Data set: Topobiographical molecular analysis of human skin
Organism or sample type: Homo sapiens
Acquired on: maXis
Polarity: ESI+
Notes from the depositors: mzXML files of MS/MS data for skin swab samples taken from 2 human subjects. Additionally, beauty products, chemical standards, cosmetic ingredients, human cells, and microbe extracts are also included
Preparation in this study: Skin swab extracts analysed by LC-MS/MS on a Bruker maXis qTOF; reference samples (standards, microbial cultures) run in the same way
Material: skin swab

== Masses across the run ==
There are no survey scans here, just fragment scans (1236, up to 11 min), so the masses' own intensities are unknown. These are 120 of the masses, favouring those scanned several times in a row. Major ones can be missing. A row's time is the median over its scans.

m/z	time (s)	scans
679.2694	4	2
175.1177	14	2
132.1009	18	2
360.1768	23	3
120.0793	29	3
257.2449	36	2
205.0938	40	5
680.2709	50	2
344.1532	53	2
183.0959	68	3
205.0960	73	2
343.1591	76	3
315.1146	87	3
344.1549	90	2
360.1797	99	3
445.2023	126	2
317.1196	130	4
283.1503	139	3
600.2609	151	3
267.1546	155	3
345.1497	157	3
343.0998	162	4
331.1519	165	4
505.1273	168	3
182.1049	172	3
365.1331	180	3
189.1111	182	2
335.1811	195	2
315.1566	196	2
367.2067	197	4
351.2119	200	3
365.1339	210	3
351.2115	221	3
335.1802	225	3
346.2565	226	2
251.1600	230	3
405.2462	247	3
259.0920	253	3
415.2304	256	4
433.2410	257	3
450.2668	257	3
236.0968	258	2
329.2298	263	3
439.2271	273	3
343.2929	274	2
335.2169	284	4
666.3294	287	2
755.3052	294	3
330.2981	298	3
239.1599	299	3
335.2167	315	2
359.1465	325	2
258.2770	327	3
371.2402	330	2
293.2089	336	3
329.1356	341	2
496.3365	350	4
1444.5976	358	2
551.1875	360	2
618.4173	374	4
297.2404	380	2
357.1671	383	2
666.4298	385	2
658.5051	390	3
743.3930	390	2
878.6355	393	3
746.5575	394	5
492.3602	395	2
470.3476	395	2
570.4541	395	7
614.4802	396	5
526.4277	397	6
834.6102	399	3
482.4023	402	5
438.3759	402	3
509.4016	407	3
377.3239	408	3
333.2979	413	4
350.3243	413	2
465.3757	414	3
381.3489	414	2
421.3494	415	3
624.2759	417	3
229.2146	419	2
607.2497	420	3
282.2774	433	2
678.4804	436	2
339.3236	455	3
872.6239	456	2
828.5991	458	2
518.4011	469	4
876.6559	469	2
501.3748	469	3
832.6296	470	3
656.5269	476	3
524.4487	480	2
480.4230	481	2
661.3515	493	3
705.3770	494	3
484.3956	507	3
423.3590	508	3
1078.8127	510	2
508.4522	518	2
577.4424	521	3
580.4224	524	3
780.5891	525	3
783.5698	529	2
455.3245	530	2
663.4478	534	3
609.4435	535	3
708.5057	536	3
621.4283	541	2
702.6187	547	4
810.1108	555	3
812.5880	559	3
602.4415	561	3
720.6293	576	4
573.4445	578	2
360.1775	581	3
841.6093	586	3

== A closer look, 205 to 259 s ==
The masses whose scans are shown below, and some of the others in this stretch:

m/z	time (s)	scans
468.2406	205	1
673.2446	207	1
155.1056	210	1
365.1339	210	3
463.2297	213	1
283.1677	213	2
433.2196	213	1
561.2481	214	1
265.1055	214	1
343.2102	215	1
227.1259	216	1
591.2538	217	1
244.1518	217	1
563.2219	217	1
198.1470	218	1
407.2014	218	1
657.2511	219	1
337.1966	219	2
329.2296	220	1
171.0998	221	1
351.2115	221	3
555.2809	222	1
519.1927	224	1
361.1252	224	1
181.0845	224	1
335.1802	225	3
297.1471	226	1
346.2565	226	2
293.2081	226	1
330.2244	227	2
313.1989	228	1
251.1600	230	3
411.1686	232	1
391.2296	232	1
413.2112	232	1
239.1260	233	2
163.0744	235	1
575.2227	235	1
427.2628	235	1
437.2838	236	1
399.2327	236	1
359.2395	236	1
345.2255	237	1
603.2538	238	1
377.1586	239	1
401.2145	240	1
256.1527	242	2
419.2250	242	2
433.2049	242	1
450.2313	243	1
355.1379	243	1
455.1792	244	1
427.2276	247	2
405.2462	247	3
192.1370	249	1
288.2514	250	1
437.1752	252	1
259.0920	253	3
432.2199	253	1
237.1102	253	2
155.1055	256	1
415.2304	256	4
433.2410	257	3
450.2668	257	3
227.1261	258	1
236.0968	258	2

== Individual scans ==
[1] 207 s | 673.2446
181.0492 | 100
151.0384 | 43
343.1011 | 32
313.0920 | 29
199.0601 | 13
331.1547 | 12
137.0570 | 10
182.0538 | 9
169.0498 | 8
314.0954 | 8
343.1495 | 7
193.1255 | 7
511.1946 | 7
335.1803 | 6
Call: C34H41O14+; most likely C34H40O14 as [M+H]+. No structure assigned. Confidence 0.89.
Fragment ions:
- 151.0384: C8H7O3+
- 169.0498: C8H9O4+
- 181.0492: C9H9O4+
- 199.0601: C9H11O5+
- 313.0920: C14H17O8+
- 343.1011: C15H19O9+
- 511.1946: C28H31O9+

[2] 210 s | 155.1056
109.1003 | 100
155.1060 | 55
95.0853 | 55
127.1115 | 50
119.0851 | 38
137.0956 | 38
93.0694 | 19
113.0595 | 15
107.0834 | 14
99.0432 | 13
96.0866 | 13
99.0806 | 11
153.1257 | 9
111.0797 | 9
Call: C9H15O2+; most likely C9H14O2 as [M+H]+. No structure assigned. Confidence 0.94. Likely class: Lactones.
Candidates for C9H14O2 [M+H]+, with the chance of each:
- Octahydrocoumarin, trans-(-)-, O=C1CCC2CCCCC2O1 (33%)
- 5-pent-1-enyloxolan-2-one, CCCC=CC1CCC(=O)O1 (18%)
- 5-(3-methylbut-1-enyl)oxolan-2-one, CC(C)C=CC1CCC(=O)O1 (5%)
- 5-(2,2-dimethylcyclopropyl)oxolan-2-one, CC1(C)CC1C1CCC(=O)O1 (3%)
- none of these (41%)
Fragment ions:
- 93.0694: C7H9+ (loss of C2H6O2)
- 95.0853: C7H11+ (loss of C2H4O2)
- 99.0432: C5H7O2+ (loss of C4H8)
- 99.0806: C6H11O+ (loss of C3H4O)
- 107.0834: C8H11+ (loss of CH4O2)
- 109.1003: C8H13+ (loss of CH2O2)
- 111.0797: C7H11O+ (loss of C2H4O)
- 113.0595: C6H9O2+ (loss of C3H6)
- 119.0851: C9H11+ (loss of 2 H2O)
- 127.1115: C8H15O+ (loss of CO)
- 137.0956: C9H13O+ (loss of H2O)
- 155.1060: C9H15O2+ (precursor)

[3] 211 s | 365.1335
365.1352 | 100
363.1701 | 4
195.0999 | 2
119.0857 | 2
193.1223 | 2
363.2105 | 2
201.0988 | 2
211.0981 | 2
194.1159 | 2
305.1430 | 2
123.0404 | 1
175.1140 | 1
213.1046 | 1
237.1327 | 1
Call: Tentative composition C20H22NaO5+. This ion alone may not settle the call.

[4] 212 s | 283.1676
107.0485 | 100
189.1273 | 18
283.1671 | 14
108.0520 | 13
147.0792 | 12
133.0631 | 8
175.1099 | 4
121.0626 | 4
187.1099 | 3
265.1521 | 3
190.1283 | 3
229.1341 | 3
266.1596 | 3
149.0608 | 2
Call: Ion formula C19H23O2+; adduct and structure open. Confidence 1.00.
Candidates for C19H24O3 [M+H-H2O]+, with the chance of each:
- Centrolobol, Oc1ccc(CCCCC(O)CCc2ccc(O)cc2)cc1 (10%)
- none of these (90%)
Fragment ions:
- 107.0485: C7H7O+
- 133.0631: C9H9O+
- 147.0792: C10H11O+
- 175.1099: C12H15O+
- 189.1273: C13H17O+ (loss of C6H6O)
- 283.1671: C19H23O2+ (precursor)

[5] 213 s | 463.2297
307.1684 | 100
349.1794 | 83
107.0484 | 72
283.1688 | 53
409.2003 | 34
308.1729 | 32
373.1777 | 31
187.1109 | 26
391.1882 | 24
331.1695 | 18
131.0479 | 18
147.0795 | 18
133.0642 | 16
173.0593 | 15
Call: C25H35O8+; most likely C25H34O8 as [M+H]+. No structure assigned. Confidence 0.97.
Candidates for C25H34O8 [M+H]+, with the chance of each:
- OCC1OC(OC(CCCCc2ccc(O)cc2)CCc2ccc(O)cc2)C(O)C(O)C1O (10%)
- none of these (90%)
Fragment ions:
- 107.0484: C7H7O+
- 131.0479: C9H7O+
- 133.0642: C9H9O+
- 147.0795: C10H11O+
- 173.0593: C11H9O2+
- 187.1109: C13H15O+
- 283.1688: C19H23O2+
- 349.1794: C23H25O3+
- 373.1777: C25H25O3+
- 391.1882: C25H27O4+
- 409.2003: C25H29O5+ (loss of 3 H2O)

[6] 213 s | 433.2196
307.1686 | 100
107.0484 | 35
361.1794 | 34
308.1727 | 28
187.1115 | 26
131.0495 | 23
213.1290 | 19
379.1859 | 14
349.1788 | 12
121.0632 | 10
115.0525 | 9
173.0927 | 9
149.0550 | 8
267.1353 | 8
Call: C24H33O7+; most likely C24H32O7 as [M+H]+. No structure assigned. Confidence 0.95.
Fragment ions:
- 107.0484: C7H7O+
- 115.0525: C9H7+
- 121.0632: C8H9O+
- 131.0495: C9H7O+
- 187.1115: C13H15O+
- 267.1353: C18H19O2+
- 307.1686: C21H23O2+
- 349.1788: C23H25O3+
- 361.1794: C24H25O3+
- 379.1859: C24H27O4+ (loss of 3 H2O)

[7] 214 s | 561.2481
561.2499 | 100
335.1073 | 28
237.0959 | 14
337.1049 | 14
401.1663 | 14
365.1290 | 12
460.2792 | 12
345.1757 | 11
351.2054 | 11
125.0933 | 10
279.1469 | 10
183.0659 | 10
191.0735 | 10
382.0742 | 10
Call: Tentative composition C24H42NaO13+. This ion alone may not settle the call.

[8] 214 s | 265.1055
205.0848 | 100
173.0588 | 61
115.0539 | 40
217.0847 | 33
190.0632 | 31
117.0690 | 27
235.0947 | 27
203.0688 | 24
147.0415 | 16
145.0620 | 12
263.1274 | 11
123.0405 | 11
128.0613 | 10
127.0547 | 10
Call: Ion formula C14H17O5+; adduct and structure open. Confidence 0.99.
Fragment ions:
- 115.0539: C9H7+
- 117.0690: C9H9+
- 127.0547: C10H7+
- 147.0415: C9H7O2+
- 173.0588: C11H9O2+ (loss of C3H8O3)
- 203.0688: C12H11O3+ (loss of C2H6O2)
- 205.0848: C12H13O3+ (loss of C2H4O2)
- 217.0847: C13H13O3+ (loss of CH4O2)
- 235.0947: C13H15O4+ (loss of CH2O)

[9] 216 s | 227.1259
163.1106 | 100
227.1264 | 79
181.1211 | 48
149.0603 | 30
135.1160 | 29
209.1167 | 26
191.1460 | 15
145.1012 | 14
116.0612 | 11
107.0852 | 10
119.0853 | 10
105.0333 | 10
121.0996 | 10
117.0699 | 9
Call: C12H19O4+; most likely C12H18O4 as [M+H]+. No structure assigned. Confidence 0.89.
Fragment ions:
- 105.0333: C7H5O+
- 107.0852: C8H11+
- 117.0699: C9H9+
- 119.0853: C9H11+
- 121.0996: C9H13+
- 135.1160: C10H15+ (loss of C2H4O4)
- 145.1012: C11H13+
- 149.0603: C9H9O2+
- 163.1106: C11H15O+ (loss of CH2O2 + H2O)
- 181.1211: C11H17O2+ (loss of CH2O2)
- 209.1167: C12H17O3+ (loss of H2O)
- 227.1264: C12H19O4+ (precursor)

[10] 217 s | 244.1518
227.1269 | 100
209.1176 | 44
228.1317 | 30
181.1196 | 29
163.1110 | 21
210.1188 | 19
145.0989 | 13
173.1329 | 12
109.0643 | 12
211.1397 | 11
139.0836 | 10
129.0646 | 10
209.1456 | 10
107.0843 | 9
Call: Appears at about the same time as scan 9, and the two masses fit one molecule, C12H18O4, as [M+H]+ there and [M+NH4]+ here. That would make the ion C12H22NO4+.
Fragment ions:
- 107.0843: C8H11+
- 109.0643: C7H9O+
- 145.0989: C11H13+
- 163.1110: C11H15O+
- 181.1196: C11H17O2+ (loss of CH5NO2)
- 209.1176: C12H17O3+ (loss of H2O + NH3)
- 227.1269: C12H19O4+ (loss of NH3)

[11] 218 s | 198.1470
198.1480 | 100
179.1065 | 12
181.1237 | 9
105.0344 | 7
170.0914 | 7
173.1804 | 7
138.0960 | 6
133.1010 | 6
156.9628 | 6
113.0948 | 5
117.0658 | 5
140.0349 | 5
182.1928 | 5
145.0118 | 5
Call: Tentative composition C11H20NO2+. A better scan would help confirm this.

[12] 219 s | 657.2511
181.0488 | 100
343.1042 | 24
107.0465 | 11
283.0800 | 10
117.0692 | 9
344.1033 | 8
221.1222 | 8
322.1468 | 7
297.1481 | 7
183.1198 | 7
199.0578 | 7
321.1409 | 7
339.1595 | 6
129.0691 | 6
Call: Tentative composition C34H41O13+. A better scan would help confirm this. Confidence 0.67.
Fragment ions:
- 117.0692: C9H9+
- 129.0691: C10H9+
- 181.0488: C9H9O4+
- 199.0578: C9H11O5+
- 283.0800: C13H15O7+
- 297.1481: C19H21O3+
- 343.1042: C15H19O9+

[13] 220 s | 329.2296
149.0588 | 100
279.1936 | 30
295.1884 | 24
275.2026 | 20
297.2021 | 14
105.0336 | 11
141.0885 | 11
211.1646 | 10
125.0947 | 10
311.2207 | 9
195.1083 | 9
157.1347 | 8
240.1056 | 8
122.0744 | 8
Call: Tentative composition C18H33O5+. A better scan would help confirm this. Confidence 0.77.
Fragment ions:
- 105.0336: C7H5O+
- 125.0947: C8H13O+
- 141.0885: C8H13O2+
- 149.0588: C9H9O2+
- 279.1936: C17H27O3+
- 295.1884: C17H27O4+
- 297.2021: C17H29O4+ (loss of CH4O)
- 311.2207: C18H31O4+ (loss of H2O)

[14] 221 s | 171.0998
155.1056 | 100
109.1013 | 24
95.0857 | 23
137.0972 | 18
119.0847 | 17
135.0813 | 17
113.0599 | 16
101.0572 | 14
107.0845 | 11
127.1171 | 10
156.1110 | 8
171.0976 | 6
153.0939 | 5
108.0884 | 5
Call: Tentative composition C9H15O3+. A better scan would help confirm this.

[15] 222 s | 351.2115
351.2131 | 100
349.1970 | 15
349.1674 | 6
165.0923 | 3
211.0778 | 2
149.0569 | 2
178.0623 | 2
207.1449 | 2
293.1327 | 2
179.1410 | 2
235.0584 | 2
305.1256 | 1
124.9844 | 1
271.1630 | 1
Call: Tentative composition C18H32NaO5+. This ion alone may not settle the call.

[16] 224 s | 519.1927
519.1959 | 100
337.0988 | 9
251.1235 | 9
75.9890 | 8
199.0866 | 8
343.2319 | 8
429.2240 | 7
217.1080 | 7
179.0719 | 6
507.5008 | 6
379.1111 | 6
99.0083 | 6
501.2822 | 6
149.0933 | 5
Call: Tentative composition C23H32N2NaO10+. This ion alone may not settle the call. Confidence 0.71.
Fragment ions:
- 99.0083: C4H3O3+
- 199.0866: C12H11N2O+
- 519.1959: C23H32N2NaO10+ (precursor)

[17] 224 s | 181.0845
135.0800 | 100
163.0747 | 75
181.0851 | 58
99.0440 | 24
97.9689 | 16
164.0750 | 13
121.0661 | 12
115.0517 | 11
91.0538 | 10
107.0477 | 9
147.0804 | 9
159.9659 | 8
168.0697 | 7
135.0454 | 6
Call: Ion formula C10H13O3+; adduct and structure open. Confidence 1.00.
Candidates for C10H12O3 [M+H]+, with the chance of each:
- Ethyl (R)-(-)-mandelate, CCOC(=O)C(O)c1ccccc1 (24%)
- Dictyofuran B, Cc1cc2c(o1)C(=O)CCC2CO (5%)
- none of these (71%)
Fragment ions:
- 91.0538: C7H7+ (loss of C3H6O3)
- 99.0440: C5H7O2+ (loss of C5H6O)
- 107.0477: C7H7O+ (loss of C3H6O2)
- 115.0517: C9H7+
- 135.0800: C9H11O+ (loss of CH2O2)
- 163.0747: C10H11O2+ (loss of H2O)
- 181.0851: C10H13O3+ (precursor)

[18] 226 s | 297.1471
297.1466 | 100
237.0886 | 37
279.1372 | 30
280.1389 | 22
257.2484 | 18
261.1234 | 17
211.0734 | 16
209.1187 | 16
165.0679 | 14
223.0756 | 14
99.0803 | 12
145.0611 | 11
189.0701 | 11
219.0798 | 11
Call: Tentative composition C19H21O3+. Confidence 0.60.
Fragment ions:
- 99.0803: C6H11O+
- 165.0679: C13H9+
- 211.0734: C14H11O2+ (loss of C5H10O)
- 219.0798: C16H11O+
- 223.0756: C15H11O2+ (loss of C4H10O)
- 237.0886: C16H13O2+ (loss of C3H8O)
- 261.1234: C19H17O+ (loss of 2 H2O)
- 279.1372: C19H19O2+ (loss of H2O)
- 297.1466: C19H21O3+ (precursor)

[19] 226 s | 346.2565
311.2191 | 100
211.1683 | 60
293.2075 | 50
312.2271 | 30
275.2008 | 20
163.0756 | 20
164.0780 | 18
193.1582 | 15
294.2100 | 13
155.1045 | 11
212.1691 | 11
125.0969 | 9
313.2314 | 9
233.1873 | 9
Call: C18H36NO5+; most likely C18H32O5 as [M+NH4]+. No structure assigned. Confidence 0.93.
Fragment ions:
- 125.0969: C8H13O+
- 155.1045: C9H15O2+
- 163.0756: C10H11O2+
- 211.1683: C13H23O2+
- 233.1873: C16H25O+
- 275.2008: C18H27O2+
- 293.2075: C18H29O3+ (loss of 2 H2O + NH3)
- 311.2191: C18H31O4+ (loss of H2O + NH3)

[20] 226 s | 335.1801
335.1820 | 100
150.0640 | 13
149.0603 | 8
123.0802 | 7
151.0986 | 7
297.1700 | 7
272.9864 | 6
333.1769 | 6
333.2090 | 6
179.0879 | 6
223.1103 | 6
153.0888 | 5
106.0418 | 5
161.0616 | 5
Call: Tentative composition C17H28NaO5+. This ion alone may not settle the call.

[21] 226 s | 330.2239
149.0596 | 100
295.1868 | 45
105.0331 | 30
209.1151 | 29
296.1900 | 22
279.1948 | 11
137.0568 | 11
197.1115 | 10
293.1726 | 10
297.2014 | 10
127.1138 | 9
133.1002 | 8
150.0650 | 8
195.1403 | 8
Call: Tentative composition C17H32NO5+. A better scan would help confirm this. Confidence 0.78.
Fragment ions:
- 105.0331: C7H5O+
- 133.1002: C10H13+
- 149.0596: C9H9O2+
- 295.1868: C17H27O4+ (loss of H2O + NH3)

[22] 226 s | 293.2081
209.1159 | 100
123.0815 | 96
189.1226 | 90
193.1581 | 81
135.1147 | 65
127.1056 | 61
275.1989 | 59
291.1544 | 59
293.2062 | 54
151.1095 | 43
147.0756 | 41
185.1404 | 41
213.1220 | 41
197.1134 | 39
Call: Tentative composition C18H29O3+. A better scan would help confirm this.

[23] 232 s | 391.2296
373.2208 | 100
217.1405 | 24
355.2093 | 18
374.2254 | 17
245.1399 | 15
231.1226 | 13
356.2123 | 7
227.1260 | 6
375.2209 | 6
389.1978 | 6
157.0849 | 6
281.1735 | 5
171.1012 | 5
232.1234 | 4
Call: Tentative composition C19H35O8+.
Fragment ions:
- 157.0849: C8H13O3+
- 171.1012: C9H15O3+
- 217.1405: C11H21O4+
- 227.1260: C12H19O4+
- 231.1226: C11H19O5+
- 245.1399: C12H21O5+
- 281.1735: C16H25O4+
- 355.2093: C19H31O6+ (loss of 2 H2O)
- 373.2208: C19H33O7+ (loss of H2O)

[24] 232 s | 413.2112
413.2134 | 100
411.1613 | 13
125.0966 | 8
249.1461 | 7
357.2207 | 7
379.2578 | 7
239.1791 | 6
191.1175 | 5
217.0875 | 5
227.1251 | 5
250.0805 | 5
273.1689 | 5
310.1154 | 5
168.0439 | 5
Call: Ion formula C19H34NaO8+; adduct and structure open. This ion alone may not settle the call.

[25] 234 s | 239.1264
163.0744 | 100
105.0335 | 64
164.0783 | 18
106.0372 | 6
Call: C13H19O4+; most likely C13H18O4 as [M+H]+. No structure assigned. Confidence 1.00. Likely class: Benzene and substituted derivatives.
Candidates for C13H18O4 [M+H]+, with the chance of each:
- 1-(2-hydroxypropoxy)propan-2-yl benzoate, CC(O)COCC(C)OC(=O)c1ccccc1 (19%)
- 1-(1-hydroxypropan-2-yloxy)propan-2-yl benzoate, CC(CO)OCC(C)OC(=O)c1ccccc1 (9%)
- 2-(2-hydroxypropoxy)propyl benzoate, CC(O)COC(C)COC(=O)c1ccccc1 (8%)
- 3-(3-hydroxypropoxy)propyl benzoate, O=C(OCCCOCCCO)c1ccccc1 (6%)
- 2-(1-hydroxypropan-2-yloxy)propyl benzoate, CC(CO)OC(C)COC(=O)c1ccccc1 (4%)
- none of these (54%)
Fragment ions:
- 105.0335: C7H5O+
- 163.0744: C10H11O2+ (loss of C3H8O2)

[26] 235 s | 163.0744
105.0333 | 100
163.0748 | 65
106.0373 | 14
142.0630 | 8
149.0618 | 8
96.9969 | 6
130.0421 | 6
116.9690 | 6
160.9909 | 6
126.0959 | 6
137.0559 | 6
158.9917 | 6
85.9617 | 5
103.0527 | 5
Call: Tentative composition C10H11O2+. A better scan would help confirm this. Confidence 0.87.
Candidates, with the chance of each:
- Allyl benzoate, C=CCOC(=O)c1ccccc1 as [M+H]+ (30%)
- Benzoylacetone, CC(=O)CC(=O)c1ccccc1 as [M+H]+ (9%)
- 3-hydroxypropyl benzoate, O=C(OCCCO)c1ccccc1 as [M+H-H2O]+ (5%)
- none of these (56%)
Fragment ions:
- 103.0527: C8H7+ (loss of C2H4O2)
- 105.0333: C7H5O+ (loss of C3H6O)
- 163.0748: C10H11O2+ (precursor)

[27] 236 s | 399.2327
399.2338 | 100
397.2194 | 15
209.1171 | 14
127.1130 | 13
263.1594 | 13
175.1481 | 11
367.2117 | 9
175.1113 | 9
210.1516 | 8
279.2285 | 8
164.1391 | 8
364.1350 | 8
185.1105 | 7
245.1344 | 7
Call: Tentative composition C19H36NaO7+. This ion alone may not settle the call.

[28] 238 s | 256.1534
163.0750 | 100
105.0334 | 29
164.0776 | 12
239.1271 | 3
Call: C13H22NO4+; most likely C13H18O4 as [M+NH4]+. No structure assigned. Confidence 0.97.
Candidates for C13H18O4 [M+NH4]+, with the chance of each:
- 1-(2-hydroxypropoxy)propan-2-yl benzoate, CC(O)COCC(C)OC(=O)c1ccccc1 (28%)
- 1-(1-hydroxypropan-2-yloxy)propan-2-yl benzoate, CC(CO)OCC(C)OC(=O)c1ccccc1 (9%)
- 2-(2-hydroxypropoxy)propyl benzoate, CC(O)COC(C)COC(=O)c1ccccc1 (7%)
- 2-(1-hydroxypropan-2-yloxy)propyl benzoate, CC(CO)OC(C)COC(=O)c1ccccc1 (3%)
- none of these (53%)
Fragment ions:
- 105.0334: C7H5O+
- 163.0750: C10H11O2+

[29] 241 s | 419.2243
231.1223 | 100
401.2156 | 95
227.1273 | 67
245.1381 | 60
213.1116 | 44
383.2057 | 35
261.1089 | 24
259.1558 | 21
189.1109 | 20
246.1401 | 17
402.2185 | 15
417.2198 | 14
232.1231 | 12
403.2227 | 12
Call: Tentative composition C20H35O9+.
Fragment ions:
- 189.1109: C9H17O4+
- 213.1116: C11H17O4+
- 227.1273: C12H19O4+
- 231.1223: C11H19O5+
- 245.1381: C12H21O5+
- 383.2057: C20H31O7+ (loss of 2 H2O)
- 401.2156: C20H33O8+ (loss of H2O)

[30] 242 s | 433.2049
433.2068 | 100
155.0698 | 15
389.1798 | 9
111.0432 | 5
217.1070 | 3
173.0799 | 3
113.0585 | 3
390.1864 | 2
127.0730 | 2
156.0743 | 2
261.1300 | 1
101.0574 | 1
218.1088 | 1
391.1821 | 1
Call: Tentatively 1,4,7,14,17,20-hexaoxacyclohexacosane-8,13,21,26-tetrone, O=C1CCCCC(=O)OCCOCCOC(=O)CCCCC(=O)OCCOCCO1 (C20H32O10, [M+H]+). Confidence 0.65. Likely class: Carboxylic acids and derivatives.
Candidates for C20H32O10 [M+H]+, with the chance of each:
- 1,4,7,14,17,20-hexaoxacyclohexacosane-8,13,21,26-tetrone, O=C1CCCCC(=O)OCCOCCOC(=O)CCCCC(=O)OCCOCCO1 (65%)
- none of these (35%)
Fragment ions:
- 101.0574: C5H9O2+
- 111.0432: C6H7O2+
- 113.0585: C6H9O2+
- 127.0730: C7H11O2+
- 155.0698: C8H11O3+
- 173.0799: C8H13O4+
- 217.1070: C10H17O5+
- 261.1300: C12H21O6+
- 389.1798: C18H29O9+ (loss of C2H4O)
- 433.2068: C20H33O10+ (precursor)

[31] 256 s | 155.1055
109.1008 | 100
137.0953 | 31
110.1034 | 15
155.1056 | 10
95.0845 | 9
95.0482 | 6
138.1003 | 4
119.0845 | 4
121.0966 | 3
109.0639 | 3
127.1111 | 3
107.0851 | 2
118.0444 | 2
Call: C9H15O2+; most likely C9H14O2 as [M+H]+. No structure assigned. Confidence 0.96.
Candidates for C9H14O2 [M+H]+, with the chance of each:
- 2-nonen-4-olide, CCCCCC1C=CC(=O)O1 (43%)
- 2-butan-2-yl-2,3-dihydropyran-6-one, CCC(C)C1CC=CC(=O)O1 (5%)
- 2-butyl-3-methyl-2H-furan-5-one, CCCCC1OC(=O)C=C1C (3%)
- none of these (49%)
Fragment ions:
- 95.0482: C6H7O+ (loss of C3H8O)
- 95.0845: C7H11+ (loss of C2H4O2)
- 109.1008: C8H13+ (loss of CH2O2)
- 119.0845: C9H11+ (loss of 2 H2O)
- 137.0953: C9H13O+ (loss of H2O)
- 155.1056: C9H15O2+ (precursor)

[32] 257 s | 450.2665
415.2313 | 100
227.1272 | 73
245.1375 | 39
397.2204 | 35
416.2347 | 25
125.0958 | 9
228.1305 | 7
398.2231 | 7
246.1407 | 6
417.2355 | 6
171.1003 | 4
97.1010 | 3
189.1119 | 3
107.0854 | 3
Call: Tentative composition C21H40NO9+.
Fragment ions:
- 125.0958: C8H13O+
- 171.1003: C9H15O3+
- 227.1272: C12H19O4+
- 245.1375: C12H21O5+
- 397.2204: C21H33O7+ (loss of 2 H2O + NH3)
- 415.2313: C21H35O8+ (loss of H2O + NH3)

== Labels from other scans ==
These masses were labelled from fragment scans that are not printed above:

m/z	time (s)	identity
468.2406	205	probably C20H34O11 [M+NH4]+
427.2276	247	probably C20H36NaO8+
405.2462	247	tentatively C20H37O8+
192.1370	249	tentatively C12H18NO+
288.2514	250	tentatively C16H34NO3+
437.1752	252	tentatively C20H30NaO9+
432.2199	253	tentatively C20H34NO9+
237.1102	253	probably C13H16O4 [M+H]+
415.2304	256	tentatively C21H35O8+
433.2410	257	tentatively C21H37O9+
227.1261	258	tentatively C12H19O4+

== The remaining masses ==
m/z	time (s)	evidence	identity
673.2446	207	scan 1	probably C34H40O14 [M+H]+
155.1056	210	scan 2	probably C9H14O2 [M+H]+
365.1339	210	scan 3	tentatively C20H22NaO5+
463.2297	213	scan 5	probably C25H34O8 [M+H]+
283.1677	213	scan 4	C19H23O2+
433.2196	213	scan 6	probably C24H32O7 [M+H]+
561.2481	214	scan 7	tentatively C24H42NaO13+
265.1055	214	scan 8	C14H17O5+
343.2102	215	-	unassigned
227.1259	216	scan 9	probably C12H18O4 [M+H]+
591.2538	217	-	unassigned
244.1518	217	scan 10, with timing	probably [M+NH4]+ of the molecule that gives 227.1259 (C12H18O4)
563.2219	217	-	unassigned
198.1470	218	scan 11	tentatively C11H20NO2+
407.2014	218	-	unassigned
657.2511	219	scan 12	tentatively C34H41O13+
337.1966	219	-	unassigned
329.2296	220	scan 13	tentatively C18H33O5+
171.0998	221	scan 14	tentatively C9H15O3+
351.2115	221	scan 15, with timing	probably [M+Na]+ of the molecule that gives 346.2565 (C18H32O5)
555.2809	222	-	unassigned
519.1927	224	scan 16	tentatively C23H32N2NaO10+
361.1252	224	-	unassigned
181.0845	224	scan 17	C10H13O3+
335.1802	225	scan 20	tentatively C17H28NaO5+
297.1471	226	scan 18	tentatively C19H21O3+
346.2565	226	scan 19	probably C18H32O5 [M+NH4]+
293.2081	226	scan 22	tentatively C18H29O3+
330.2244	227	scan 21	tentatively C17H32NO5+
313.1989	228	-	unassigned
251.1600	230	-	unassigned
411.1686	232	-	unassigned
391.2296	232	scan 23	tentatively C19H35O8+
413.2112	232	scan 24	probably C19H34NaO8+
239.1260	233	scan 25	probably C13H18O4 [M+H]+
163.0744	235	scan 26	tentatively C10H11O2+
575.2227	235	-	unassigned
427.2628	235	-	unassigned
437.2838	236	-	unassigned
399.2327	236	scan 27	tentatively C19H36NaO7+
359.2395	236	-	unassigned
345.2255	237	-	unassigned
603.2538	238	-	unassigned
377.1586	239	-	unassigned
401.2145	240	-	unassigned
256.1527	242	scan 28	probably C13H18O4 [M+NH4]+
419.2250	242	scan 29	tentatively C20H35O9+
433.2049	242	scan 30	tentatively 1,4,7,14,17,20-hexaoxacyclohexacosane-8,13,21,26-tetrone, C20H32O10 [M+H]+, usually a lab contaminant
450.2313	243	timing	probably [M+NH4]+ of the molecule that gives 433.2049 (C20H32O10), usually a lab contaminant
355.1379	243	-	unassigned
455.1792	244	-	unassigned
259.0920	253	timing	probably [M+Na]+ of the molecule that gives 237.1102 (C13H16O4)
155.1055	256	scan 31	probably C9H14O2 [M+H]+
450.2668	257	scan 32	tentatively C21H40NO9+
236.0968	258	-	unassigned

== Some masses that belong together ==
- At 216 s, 2 masses probably come from one molecule, C12H18O4: 227.1259 [M+H]+ and 244.1518 [M+NH4]+.
- At 226 s, 2 masses probably come from one molecule, C18H32O5: 346.2565 [M+NH4]+ and 351.2115 [M+Na]+.
- At 242 s, 2 masses probably come from one molecule, tentatively 1,4,7,14,17,20-hexaoxacyclohexacosane-8,13,21,26-tetrone (C20H32O10), usually a lab contaminant: 433.2049 [M+H]+ and 450.2313 [M+NH4]+.
- At 253 s, 2 masses probably come from one molecule, C13H16O4: 237.1102 [M+H]+ and 259.0920 [M+Na]+.